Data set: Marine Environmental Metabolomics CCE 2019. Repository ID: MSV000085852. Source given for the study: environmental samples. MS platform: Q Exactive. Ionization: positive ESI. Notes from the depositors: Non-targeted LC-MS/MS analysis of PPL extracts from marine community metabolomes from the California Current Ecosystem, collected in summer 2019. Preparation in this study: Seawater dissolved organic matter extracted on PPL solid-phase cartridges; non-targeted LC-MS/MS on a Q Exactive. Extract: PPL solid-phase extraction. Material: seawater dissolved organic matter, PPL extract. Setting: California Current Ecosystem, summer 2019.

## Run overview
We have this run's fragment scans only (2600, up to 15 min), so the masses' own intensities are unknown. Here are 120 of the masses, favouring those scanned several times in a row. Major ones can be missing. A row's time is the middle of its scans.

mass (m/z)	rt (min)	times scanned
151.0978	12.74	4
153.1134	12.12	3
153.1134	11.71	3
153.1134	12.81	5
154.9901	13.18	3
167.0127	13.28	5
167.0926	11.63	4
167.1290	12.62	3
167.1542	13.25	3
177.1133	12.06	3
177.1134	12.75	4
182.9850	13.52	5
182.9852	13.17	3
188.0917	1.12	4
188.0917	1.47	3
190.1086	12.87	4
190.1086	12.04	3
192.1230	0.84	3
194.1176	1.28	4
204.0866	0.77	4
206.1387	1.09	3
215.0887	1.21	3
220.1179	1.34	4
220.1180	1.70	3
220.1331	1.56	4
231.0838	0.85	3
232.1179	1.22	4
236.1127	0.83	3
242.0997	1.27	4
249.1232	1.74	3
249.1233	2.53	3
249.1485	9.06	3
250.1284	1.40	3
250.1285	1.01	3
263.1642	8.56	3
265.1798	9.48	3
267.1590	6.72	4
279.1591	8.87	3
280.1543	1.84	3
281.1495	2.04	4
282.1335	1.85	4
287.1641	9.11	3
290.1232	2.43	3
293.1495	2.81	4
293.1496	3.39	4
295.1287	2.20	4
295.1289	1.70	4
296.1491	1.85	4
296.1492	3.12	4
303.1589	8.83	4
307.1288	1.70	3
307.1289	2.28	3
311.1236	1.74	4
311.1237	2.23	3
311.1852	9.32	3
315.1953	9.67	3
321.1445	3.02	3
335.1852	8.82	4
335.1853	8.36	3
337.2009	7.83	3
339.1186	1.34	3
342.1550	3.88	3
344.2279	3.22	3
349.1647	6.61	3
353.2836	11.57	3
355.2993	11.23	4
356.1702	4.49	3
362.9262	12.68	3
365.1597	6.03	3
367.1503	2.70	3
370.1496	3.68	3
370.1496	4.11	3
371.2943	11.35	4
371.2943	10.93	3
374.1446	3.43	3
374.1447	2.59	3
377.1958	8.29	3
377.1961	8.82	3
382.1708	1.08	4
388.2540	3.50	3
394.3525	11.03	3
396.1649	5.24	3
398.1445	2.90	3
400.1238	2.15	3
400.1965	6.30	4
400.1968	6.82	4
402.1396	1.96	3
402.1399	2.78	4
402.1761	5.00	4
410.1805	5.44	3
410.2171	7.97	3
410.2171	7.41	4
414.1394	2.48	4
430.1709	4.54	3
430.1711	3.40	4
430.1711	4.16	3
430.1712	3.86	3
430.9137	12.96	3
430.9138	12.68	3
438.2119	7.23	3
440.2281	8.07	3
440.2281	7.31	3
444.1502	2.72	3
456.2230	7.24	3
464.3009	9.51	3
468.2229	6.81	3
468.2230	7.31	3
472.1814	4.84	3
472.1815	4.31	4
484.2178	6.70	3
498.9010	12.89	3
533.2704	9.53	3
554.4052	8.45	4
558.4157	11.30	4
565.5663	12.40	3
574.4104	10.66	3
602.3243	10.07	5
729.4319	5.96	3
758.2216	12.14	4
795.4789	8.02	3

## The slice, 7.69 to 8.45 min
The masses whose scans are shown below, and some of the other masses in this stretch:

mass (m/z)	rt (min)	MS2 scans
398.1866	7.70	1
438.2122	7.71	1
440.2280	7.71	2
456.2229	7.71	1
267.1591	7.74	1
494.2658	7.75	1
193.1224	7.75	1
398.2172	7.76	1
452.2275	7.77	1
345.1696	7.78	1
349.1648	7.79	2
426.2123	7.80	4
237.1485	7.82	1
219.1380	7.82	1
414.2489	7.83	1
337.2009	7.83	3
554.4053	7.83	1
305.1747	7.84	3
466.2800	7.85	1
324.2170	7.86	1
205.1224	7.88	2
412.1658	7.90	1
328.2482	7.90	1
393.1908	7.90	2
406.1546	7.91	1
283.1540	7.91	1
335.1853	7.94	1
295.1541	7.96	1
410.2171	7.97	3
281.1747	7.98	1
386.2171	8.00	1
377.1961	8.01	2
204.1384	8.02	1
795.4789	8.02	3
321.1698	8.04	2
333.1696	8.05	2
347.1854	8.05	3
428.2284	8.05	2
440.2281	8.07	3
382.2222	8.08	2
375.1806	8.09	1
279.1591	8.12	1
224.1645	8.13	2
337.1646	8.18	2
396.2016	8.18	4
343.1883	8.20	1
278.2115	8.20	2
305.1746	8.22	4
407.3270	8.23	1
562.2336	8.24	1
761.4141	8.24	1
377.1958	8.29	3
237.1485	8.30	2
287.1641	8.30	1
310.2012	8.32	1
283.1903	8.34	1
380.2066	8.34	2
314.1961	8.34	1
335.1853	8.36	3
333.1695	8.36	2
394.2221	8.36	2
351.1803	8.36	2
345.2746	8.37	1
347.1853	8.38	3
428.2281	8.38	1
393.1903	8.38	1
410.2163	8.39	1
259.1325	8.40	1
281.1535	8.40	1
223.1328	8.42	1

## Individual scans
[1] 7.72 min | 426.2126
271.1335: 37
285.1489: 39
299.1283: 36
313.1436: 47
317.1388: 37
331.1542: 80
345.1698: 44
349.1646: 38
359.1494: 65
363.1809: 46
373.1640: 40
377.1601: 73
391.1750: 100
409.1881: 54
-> Ion C21H32NO8+, likely [M+NH4]+ of C21H28O8; structure open.
Peak assignments:
- 391.1750: C21H27O7+
- 377.1601: C20H25O7+
- 373.1640: C21H25O6+
- 363.1809: C20H27O6+
- 359.1494: C20H23O6+
- 349.1646: C19H25O6+
- 345.1698: C20H25O5+
- 331.1542: C19H23O5+
- 317.1388: C18H21O5+
- 313.1436: C19H21O4+
- 299.1283: C18H19O4+
- 285.1489: C18H21O3+

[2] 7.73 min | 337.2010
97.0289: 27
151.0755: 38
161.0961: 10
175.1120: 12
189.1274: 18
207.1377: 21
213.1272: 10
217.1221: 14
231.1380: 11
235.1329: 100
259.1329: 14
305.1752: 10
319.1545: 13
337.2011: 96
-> Ion formula C19H29O5+; adduct and structure open.
Peak assignments:
- 337.2011: precursor
- 305.1752: C18H25O4+
- 259.1329: C16H19O3+
- 235.1329: C14H19O3+
- 231.1380: C15H19O2+
- 217.1221: C14H17O2+
- 207.1377: C13H19O2+
- 189.1274: C13H17O+
- 175.1120: C12H15O+
- 161.0961: C11H13O+
- 151.0755: C9H11O2+
- 97.0289: C5H5O2+

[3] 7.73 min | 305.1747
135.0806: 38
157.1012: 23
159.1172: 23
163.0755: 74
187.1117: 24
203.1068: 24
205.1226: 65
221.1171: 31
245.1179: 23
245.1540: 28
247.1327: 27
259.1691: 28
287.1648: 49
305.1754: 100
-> Ion formula C18H25O4+; adduct and structure open.
Peak assignments:
- 305.1754: precursor
- 287.1648: C18H23O3+
- 259.1691: C17H23O2+
- 247.1327: C15H19O3+
- 245.1540: C16H21O2+
- 245.1179: C15H17O3+
- 221.1171: C13H17O3+
- 205.1226: C13H17O2+
- 203.1068: C13H15O2+
- 187.1117: C13H15O+
- 163.0755: C10H11O2+
- 159.1172: C12H15+
- 157.1012: C12H13+
- 135.0806: C9H11O+

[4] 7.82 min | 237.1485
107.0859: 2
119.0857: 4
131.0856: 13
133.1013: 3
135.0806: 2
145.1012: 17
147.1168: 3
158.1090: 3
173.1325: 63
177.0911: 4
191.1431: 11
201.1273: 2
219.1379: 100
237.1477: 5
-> Ion C14H21O3+, likely [M+H]+ of C14H20O3; structure open.
Peak assignments:
- 237.1477: precursor
- 219.1379: C14H19O2+
- 191.1431: C13H19O+
- 173.1325: C13H17+
- 131.0856: C10H11+
- 119.0857: C9H11+

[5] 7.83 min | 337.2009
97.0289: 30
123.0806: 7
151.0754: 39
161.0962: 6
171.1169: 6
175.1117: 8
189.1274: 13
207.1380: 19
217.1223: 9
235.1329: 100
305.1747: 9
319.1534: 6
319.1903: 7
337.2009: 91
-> Ion formula C19H29O5+; adduct and structure open.
Peak assignments:
- 337.2009: precursor
- 319.1903: C19H27O4+
- 305.1747: C18H25O4+
- 235.1329: C14H19O3+
- 217.1223: C14H17O2+
- 207.1380: C13H19O2+
- 189.1274: C13H17O+
- 175.1117: C12H15O+
- 171.1169: C13H15+
- 161.0962: C11H13O+
- 151.0754: C9H11O2+
- 123.0806: C8H11O+
- 97.0289: C5H5O2+

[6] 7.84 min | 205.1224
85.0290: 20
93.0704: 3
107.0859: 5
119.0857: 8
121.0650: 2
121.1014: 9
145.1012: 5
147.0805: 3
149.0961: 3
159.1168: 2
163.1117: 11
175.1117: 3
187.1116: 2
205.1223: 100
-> Ion formula C13H17O2+; adduct and structure open.
Peak assignments:
- 205.1223: precursor
- 187.1116: C13H15O+
- 175.1117: C12H15O+
- 163.1117: C11H15O+
- 159.1168: C12H15+
- 149.0961: C10H13O+
- 147.0805: C10H11O+
- 121.1014: C9H13+
- 121.0650: C8H9O+
- 119.0857: C9H11+
- 107.0859: C8H11+
- 93.0704: C7H9+
- 85.0290: C4H5O2+

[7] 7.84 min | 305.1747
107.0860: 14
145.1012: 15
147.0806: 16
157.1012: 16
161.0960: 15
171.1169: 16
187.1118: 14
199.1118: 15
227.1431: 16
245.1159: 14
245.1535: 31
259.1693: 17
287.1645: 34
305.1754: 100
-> Ion formula C18H25O4+; adduct and structure open.
Peak assignments:
- 305.1754: precursor
- 287.1645: C18H23O3+
- 259.1693: C17H23O2+
- 245.1535: C16H21O2+
- 227.1431: C16H19O+
- 199.1118: C14H15O+
- 187.1118: C13H15O+
- 171.1169: C13H15+
- 161.0960: C11H13O+
- 157.1012: C12H13+
- 147.0806: C10H11O+
- 107.0860: C8H11+

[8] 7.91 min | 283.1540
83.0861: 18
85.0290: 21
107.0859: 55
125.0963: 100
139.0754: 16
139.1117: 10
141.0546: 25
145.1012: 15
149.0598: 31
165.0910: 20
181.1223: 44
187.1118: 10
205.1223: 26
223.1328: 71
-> Ion C15H23O5+, likely [M+H]+ of C15H22O5; structure open.
Peak assignments:
- 223.1328: C13H19O3+
- 205.1223: C13H17O2+
- 187.1118: C13H15O+
- 181.1223: C11H17O2+
- 165.0910: C10H13O2+
- 149.0598: C9H9O2+
- 141.0546: C7H9O3+
- 139.1117: C9H15O+
- 139.0754: C8H11O2+
- 125.0963: C8H13O+
- 107.0859: C8H11+
- 85.0290: C4H5O2+
- 83.0861: C6H11+

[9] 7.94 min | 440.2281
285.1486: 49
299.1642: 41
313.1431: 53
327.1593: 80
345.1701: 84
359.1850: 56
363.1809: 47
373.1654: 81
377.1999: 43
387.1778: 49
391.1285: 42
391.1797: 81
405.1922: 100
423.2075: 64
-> Ion C22H34NO8+, likely [M+NH4]+ of C22H30O8; structure open.
Peak assignments:
- 405.1922: C22H29O7+
- 373.1654: C21H25O6+
- 363.1809: C20H27O6+
- 359.1850: C21H27O5+
- 345.1701: C20H25O5+
- 327.1593: C20H23O4+
- 313.1431: C19H21O4+
- 299.1642: C19H23O3+

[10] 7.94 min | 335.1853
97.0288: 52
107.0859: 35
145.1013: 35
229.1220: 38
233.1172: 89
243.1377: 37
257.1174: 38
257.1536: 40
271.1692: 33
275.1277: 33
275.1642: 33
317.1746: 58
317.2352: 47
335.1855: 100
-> Ion formula C19H27O5+; adduct and structure open.
Peak assignments:
- 335.1855: precursor
- 317.1746: C19H25O4+
- 275.1642: C17H23O3+
- 275.1277: C16H19O4+
- 271.1692: C18H23O2+
- 257.1536: C17H21O2+
- 257.1174: C16H17O3+
- 243.1377: C16H19O2+
- 233.1172: C14H17O3+
- 229.1220: C15H17O2+
- 107.0859: C8H11+
- 97.0288: C5H5O2+

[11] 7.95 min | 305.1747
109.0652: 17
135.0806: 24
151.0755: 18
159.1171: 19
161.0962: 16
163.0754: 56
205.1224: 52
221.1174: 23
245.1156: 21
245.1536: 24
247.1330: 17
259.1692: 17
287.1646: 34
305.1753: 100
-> Ion formula C18H25O4+; adduct and structure open.
Peak assignments:
- 305.1753: precursor
- 287.1646: C18H23O3+
- 259.1692: C17H23O2+
- 247.1330: C15H19O3+
- 245.1536: C16H21O2+
- 221.1174: C13H17O3+
- 205.1224: C13H17O2+
- 163.0754: C10H11O2+
- 161.0962: C11H13O+
- 159.1171: C12H15+
- 151.0755: C9H11O2+
- 135.0806: C9H11O+
- 109.0652: C7H9O+

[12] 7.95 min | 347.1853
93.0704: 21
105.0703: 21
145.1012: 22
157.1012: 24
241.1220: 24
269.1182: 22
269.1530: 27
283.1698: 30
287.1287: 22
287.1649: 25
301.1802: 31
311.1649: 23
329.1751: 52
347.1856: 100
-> Ion formula C20H27O5+; adduct and structure open.
Peak assignments:
- 347.1856: precursor
- 329.1751: C20H25O4+
- 311.1649: C20H23O3+
- 301.1802: C19H25O3+
- 287.1649: C18H23O3+
- 287.1287: C17H19O4+
- 283.1698: C19H23O2+
- 269.1182: C17H17O3+
- 241.1220: C16H17O2+
- 157.1012: C12H13+
- 105.0703: C8H9+
- 93.0704: C7H9+

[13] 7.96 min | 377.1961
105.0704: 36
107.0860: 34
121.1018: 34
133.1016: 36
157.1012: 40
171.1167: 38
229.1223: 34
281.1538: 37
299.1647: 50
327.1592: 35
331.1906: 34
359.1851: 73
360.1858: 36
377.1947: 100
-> Ion formula C21H29O6+; adduct and structure open.
Peak assignments:
- 377.1947: precursor
- 359.1851: C21H27O5+
- 331.1906: C20H27O4+
- 327.1592: C20H23O4+
- 299.1647: C19H23O3+
- 281.1538: C19H21O2+
- 229.1223: C15H17O2+
- 171.1167: C13H15+
- 157.1012: C12H13+
- 121.1018: C9H13+
- 107.0860: C8H11+
- 105.0704: C8H9+

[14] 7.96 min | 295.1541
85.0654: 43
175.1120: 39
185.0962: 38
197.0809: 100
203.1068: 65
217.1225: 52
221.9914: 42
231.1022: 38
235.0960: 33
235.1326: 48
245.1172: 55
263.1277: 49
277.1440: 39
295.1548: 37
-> Ion C16H23O5+, likely [M+H]+ of C16H22O5; structure open.
Peak assignments:
- 295.1548: precursor
- 277.1440: C16H21O4+
- 263.1277: C15H19O4+
- 245.1172: C15H17O3+
- 235.1326: C14H19O3+
- 235.0960: C13H15O4+
- 231.1022: C14H15O3+
- 217.1225: C14H17O2+
- 203.1068: C13H15O2+
- 197.0809: C10H13O4+
- 185.0962: C13H13O+
- 175.1120: C12H15O+
- 85.0654: C5H9O+
Possible structures for C16H22O5 [M+H]+ (probability):
- COC1=C(OC)C(=O)C(CC=C(C)CCCO)=C(C)C1=O, p=25%
- something else, p=75%

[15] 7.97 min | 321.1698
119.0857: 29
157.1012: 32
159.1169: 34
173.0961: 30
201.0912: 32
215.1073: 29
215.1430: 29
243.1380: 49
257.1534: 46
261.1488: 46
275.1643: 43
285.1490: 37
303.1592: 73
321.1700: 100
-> Ion C18H25O5+, likely [M+H]+ of C18H24O5; structure open.
Peak assignments:
- 321.1700: precursor
- 303.1592: C18H23O4+
- 285.1490: C18H21O3+
- 275.1643: C17H23O3+
- 261.1488: C16H21O3+
- 257.1534: C17H21O2+
- 243.1380: C16H19O2+
- 215.1430: C15H19O+
- 215.1073: C14H15O2+
- 201.0912: C13H13O2+
- 173.0961: C12H13O+
- 159.1169: C12H15+
- 157.1012: C12H13+
- 119.0857: C9H11+

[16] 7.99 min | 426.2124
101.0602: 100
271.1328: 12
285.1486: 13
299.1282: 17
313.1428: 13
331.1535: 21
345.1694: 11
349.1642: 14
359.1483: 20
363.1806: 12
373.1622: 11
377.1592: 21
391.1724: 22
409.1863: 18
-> Ion C21H32NO8+, likely [M+NH4]+ of C21H28O8; structure open.
Peak assignments:
- 409.1863: C21H29O8+
- 377.1592: C20H25O7+
- 363.1806: C20H27O6+
- 349.1642: C19H25O6+
- 345.1694: C20H25O5+
- 299.1282: C18H19O4+
- 285.1486: C18H21O3+
- 101.0602: C5H9O2+

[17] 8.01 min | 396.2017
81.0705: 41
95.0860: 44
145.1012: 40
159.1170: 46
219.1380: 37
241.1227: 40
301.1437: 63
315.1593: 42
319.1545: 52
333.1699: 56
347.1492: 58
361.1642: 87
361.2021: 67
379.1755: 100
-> Ion C20H30NO7+, likely [M+NH4]+ of C20H26O7; structure open.
Peak assignments:
- 379.1755: C20H27O7+
- 361.1642: C20H25O6+
- 347.1492: C19H23O6+
- 333.1699: C19H25O5+
- 319.1545: C18H23O5+
- 315.1593: C19H23O4+
- 301.1437: C18H21O4+
- 219.1380: C14H19O2+
- 159.1170: C12H15+
- 95.0860: C7H11+
- 81.0705: C6H9+

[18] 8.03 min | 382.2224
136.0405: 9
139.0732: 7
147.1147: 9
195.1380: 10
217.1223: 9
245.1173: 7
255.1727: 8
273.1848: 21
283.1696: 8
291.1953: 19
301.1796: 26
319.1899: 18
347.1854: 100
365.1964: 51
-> Ion C20H32NO6+, likely [M+NH4]+ of C20H28O6; structure open.
Peak assignments:
- 365.1964: C20H29O6+
- 347.1854: C20H27O5+
- 301.1796: C19H25O3+
- 291.1953: C18H27O3+
- 283.1696: C19H23O2+
- 273.1848: C18H25O2+
- 217.1223: C14H17O2+
- 195.1380: C12H19O2+

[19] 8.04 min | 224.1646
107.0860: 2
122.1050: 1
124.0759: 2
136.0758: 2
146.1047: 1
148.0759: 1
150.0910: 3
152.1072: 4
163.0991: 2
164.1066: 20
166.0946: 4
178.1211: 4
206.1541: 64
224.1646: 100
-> Ion formula C13H22NO2+; adduct and structure open.
Peak assignments:
- 224.1646: precursor
- 206.1541: C13H20NO+
- 164.1066: C10H14NO+
- 152.1072: C9H14NO+
- 150.0910: C9H12NO+

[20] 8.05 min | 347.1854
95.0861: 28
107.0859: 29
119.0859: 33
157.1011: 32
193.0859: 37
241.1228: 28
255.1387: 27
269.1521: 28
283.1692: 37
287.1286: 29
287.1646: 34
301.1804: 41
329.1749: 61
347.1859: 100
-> Ion formula C20H27O5+; adduct and structure open.
Peak assignments:
- 347.1859: precursor
- 329.1749: C20H25O4+
- 301.1804: C19H25O3+
- 287.1646: C18H23O3+
- 287.1286: C17H19O4+
- 283.1692: C19H23O2+
- 255.1387: C17H19O2+
- 241.1228: C16H17O2+
- 193.0859: C11H13O3+
- 157.1011: C12H13+
- 119.0859: C9H11+
- 107.0859: C8H11+
- 95.0861: C7H11+

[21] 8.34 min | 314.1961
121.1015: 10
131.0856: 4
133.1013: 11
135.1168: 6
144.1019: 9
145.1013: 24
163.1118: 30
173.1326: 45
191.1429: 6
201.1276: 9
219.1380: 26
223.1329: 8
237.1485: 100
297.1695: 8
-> Ion formula C16H28NO5+; adduct and structure open.
Peak assignments:
- 297.1695: C16H25O5+
- 237.1485: C14H21O3+
- 223.1329: C13H19O3+
- 219.1380: C14H19O2+
- 201.1276: C14H17O+
- 191.1429: C13H19O+
- 173.1326: C13H17+
- 163.1118: C11H15O+
- 135.1168: C10H15+
- 131.0856: C10H11+
- 121.1015: C9H13+

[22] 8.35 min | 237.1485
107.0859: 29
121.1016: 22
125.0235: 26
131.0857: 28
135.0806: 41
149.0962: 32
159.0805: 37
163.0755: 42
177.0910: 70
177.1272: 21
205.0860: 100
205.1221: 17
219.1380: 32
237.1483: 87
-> Ion formula C14H21O3+; adduct and structure open.
Peak assignments:
- 237.1483: precursor
- 219.1380: C14H19O2+
- 205.1221: C13H17O2+
- 177.1272: C12H17O+
- 177.0910: C11H13O2+
- 163.0755: C10H11O2+
- 159.0805: C11H11O+
- 149.0962: C10H13O+
- 135.0806: C9H11O+
- 131.0857: C10H11+
- 125.0235: C6H5O3+
- 121.1016: C9H13+
- 107.0859: C8H11+

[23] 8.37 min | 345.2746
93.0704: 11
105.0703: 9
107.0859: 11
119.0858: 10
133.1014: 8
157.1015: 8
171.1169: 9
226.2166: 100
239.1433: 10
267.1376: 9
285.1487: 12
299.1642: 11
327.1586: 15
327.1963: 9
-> [M+H]+ of C18H36N2O4; a weak lead is CCCCCCCCCCCC(=O)NCCN(CCO)CC(=O)O or something close to it.
Peak assignments:
- 226.2166: C14H28NO+
- 171.1169: C13H15+
- 157.1015: C12H13+
- 119.0858: C9H11+
- 107.0859: C8H11+
- 105.0703: C8H9+
- 93.0704: C7H9+
Possible structures for C18H36N2O4 [M+H]+ (probability):
- CCCCCCCCCCCC(=O)NCCN(CCO)CC(=O)O, p=35%
- something else, p=65%

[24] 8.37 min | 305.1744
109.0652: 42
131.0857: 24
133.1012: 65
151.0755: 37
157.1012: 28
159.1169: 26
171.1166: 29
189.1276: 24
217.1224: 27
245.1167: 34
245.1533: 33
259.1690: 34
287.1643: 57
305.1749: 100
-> Ion formula C18H25O4+; adduct and structure open.
Peak assignments:
- 305.1749: precursor
- 287.1643: C18H23O3+
- 259.1690: C17H23O2+
- 245.1533: C16H21O2+
- 217.1224: C14H17O2+
- 189.1276: C13H17O+
- 171.1166: C13H15+
- 159.1169: C12H15+
- 157.1012: C12H13+
- 151.0755: C9H11O2+
- 131.0857: C10H11+
- 109.0652: C7H9O+

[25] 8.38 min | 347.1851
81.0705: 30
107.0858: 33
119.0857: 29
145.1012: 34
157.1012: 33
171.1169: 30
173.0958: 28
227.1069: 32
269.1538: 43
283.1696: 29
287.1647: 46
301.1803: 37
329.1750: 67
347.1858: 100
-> Ion formula C20H27O5+; adduct and structure open.
Peak assignments:
- 347.1858: precursor
- 329.1750: C20H25O4+
- 301.1803: C19H25O3+
- 287.1647: C18H23O3+
- 283.1696: C19H23O2+
- 269.1538: C18H21O2+
- 227.1069: C15H15O2+
- 173.0958: C12H13O+
- 171.1169: C13H15+
- 157.1012: C12H13+
- 119.0857: C9H11+
- 107.0858: C8H11+
- 81.0705: C6H9+

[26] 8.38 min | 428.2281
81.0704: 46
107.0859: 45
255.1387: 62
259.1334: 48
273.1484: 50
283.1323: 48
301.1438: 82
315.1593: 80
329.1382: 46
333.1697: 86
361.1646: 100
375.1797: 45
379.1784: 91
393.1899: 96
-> Ion C21H34NO8+, likely [M+NH4]+ of C21H30O8; structure open.
Peak assignments:
- 361.1646: C20H25O6+
- 333.1697: C19H25O5+
- 329.1382: C19H21O5+
- 315.1593: C19H23O4+
- 301.1438: C18H21O4+
- 107.0859: C8H11+
- 81.0704: C6H9+

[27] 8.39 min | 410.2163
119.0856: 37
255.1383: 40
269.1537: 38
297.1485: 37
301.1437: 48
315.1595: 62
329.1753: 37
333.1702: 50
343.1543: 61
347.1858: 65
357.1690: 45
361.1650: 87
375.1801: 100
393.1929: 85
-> Ion C21H32NO7+, likely [M+NH4]+ of C21H28O7; structure open.
Peak assignments:
- 393.1929: C21H29O7+
- 375.1801: C21H27O6+
- 361.1650: C20H25O6+
- 347.1858: C20H27O5+
- 343.1543: C20H23O5+
- 333.1702: C19H25O5+
- 329.1753: C20H25O4+
- 315.1595: C19H23O4+
- 301.1437: C18H21O4+
- 297.1485: C19H21O3+
- 269.1537: C18H21O2+
- 119.0856: C9H11+

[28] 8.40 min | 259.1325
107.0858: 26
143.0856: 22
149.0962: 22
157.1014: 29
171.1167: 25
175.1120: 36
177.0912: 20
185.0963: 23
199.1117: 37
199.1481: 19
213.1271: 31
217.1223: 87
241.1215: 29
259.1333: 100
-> Ion formula C16H19O3+; adduct and structure open.
Peak assignments:
- 259.1333: precursor
- 217.1223: C14H17O2+
- 213.1271: C15H17O+
- 199.1117: C14H15O+
- 185.0963: C13H13O+
- 177.0912: C11H13O2+
- 175.1120: C12H15O+
- 171.1167: C13H15+
- 157.1014: C12H13+
- 149.0962: C10H13O+
- 143.0856: C11H11+
- 107.0858: C8H11+

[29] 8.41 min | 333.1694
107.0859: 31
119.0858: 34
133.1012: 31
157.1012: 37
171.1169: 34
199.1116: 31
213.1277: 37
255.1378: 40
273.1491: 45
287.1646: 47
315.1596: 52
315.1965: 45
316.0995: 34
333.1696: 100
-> Ion formula C19H25O5+; adduct and structure open.
Peak assignments:
- 333.1696: precursor
- 315.1596: C19H23O4+
- 287.1646: C18H23O3+
- 273.1491: C17H21O3+
- 255.1378: C17H19O2+
- 213.1277: C15H17O+
- 199.1116: C14H15O+
- 171.1169: C13H15+
- 157.1012: C12H13+
- 119.0858: C9H11+
- 107.0859: C8H11+

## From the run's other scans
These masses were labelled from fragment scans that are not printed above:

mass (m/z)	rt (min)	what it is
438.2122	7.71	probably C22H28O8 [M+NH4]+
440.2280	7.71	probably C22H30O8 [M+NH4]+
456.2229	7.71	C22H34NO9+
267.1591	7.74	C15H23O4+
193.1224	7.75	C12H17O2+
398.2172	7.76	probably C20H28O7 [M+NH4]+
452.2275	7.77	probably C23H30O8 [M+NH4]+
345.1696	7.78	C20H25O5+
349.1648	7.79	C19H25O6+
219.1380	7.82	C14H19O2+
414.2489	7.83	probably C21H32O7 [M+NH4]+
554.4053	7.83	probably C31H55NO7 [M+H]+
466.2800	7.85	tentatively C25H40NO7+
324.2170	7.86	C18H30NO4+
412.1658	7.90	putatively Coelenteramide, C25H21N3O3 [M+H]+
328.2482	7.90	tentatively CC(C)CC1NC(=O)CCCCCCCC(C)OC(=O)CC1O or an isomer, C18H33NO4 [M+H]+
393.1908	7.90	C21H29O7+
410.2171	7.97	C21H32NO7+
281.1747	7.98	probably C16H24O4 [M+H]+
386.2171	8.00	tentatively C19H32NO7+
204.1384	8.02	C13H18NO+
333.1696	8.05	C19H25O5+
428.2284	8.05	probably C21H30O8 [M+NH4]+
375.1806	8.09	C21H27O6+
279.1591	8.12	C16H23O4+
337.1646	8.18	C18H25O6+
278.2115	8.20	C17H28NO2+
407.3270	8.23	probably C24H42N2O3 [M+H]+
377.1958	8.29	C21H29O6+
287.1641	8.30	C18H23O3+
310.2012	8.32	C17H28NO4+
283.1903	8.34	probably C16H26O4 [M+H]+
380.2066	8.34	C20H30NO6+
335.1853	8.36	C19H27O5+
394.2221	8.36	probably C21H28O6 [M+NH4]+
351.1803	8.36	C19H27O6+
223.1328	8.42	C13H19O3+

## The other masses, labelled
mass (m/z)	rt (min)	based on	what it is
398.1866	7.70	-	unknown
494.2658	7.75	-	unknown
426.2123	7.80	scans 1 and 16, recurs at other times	probably C21H28O8 [M+NH4]+ (perhaps background, or a peak's tail)
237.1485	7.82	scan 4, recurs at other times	probably C14H20O3 [M+H]+ (perhaps background, or a peak's tail)
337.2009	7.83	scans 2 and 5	C19H29O5+
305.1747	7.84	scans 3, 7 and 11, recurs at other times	C18H25O4+ (perhaps background, or a peak's tail)
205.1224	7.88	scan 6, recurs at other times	C13H17O2+ (perhaps background, or a peak's tail)
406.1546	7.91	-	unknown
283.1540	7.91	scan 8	probably C15H22O5 [M+H]+
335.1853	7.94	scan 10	C19H27O5+
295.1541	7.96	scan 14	probably C16H22O5 [M+H]+
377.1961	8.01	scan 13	C21H29O6+
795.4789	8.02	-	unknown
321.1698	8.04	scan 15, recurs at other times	probably C18H24O5 [M+H]+ (perhaps background, or a peak's tail)
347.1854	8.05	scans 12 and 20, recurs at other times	C20H27O5+ (perhaps background, or a peak's tail)
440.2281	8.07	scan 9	probably C22H30O8 [M+NH4]+
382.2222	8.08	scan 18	probably C20H28O6 [M+NH4]+
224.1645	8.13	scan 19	C13H22NO2+
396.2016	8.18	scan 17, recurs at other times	probably C20H26O7 [M+NH4]+ (perhaps background, or a peak's tail)
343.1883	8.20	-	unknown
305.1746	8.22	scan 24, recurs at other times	C18H25O4+ (perhaps background, or a peak's tail)
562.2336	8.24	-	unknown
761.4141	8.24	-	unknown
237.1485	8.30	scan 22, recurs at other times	C14H21O3+ (perhaps background, or a peak's tail)
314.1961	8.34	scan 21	C16H28NO5+
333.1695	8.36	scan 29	C19H25O5+
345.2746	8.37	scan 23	tentatively CCCCCCCCCCCC(=O)NCCN(CCO)CC(=O)O or an isomer, C18H36N2O4 [M+H]+, usually a lab contaminant
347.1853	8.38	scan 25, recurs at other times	C20H27O5+ (perhaps background, or a peak's tail)
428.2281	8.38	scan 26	probably C21H30O8 [M+NH4]+
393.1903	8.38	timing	probably [M+H-H2O]+ of the molecule that gives 428.2281 (C21H30O8)
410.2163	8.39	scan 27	probably C21H28O7 [M+NH4]+
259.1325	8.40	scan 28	C16H19O3+
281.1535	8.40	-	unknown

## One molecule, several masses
- At 8.38 min, 2 masses probably come from one molecule, C21H30O8: 428.2281 [M+NH4]+ and 393.1903 [M+H-H2O]+.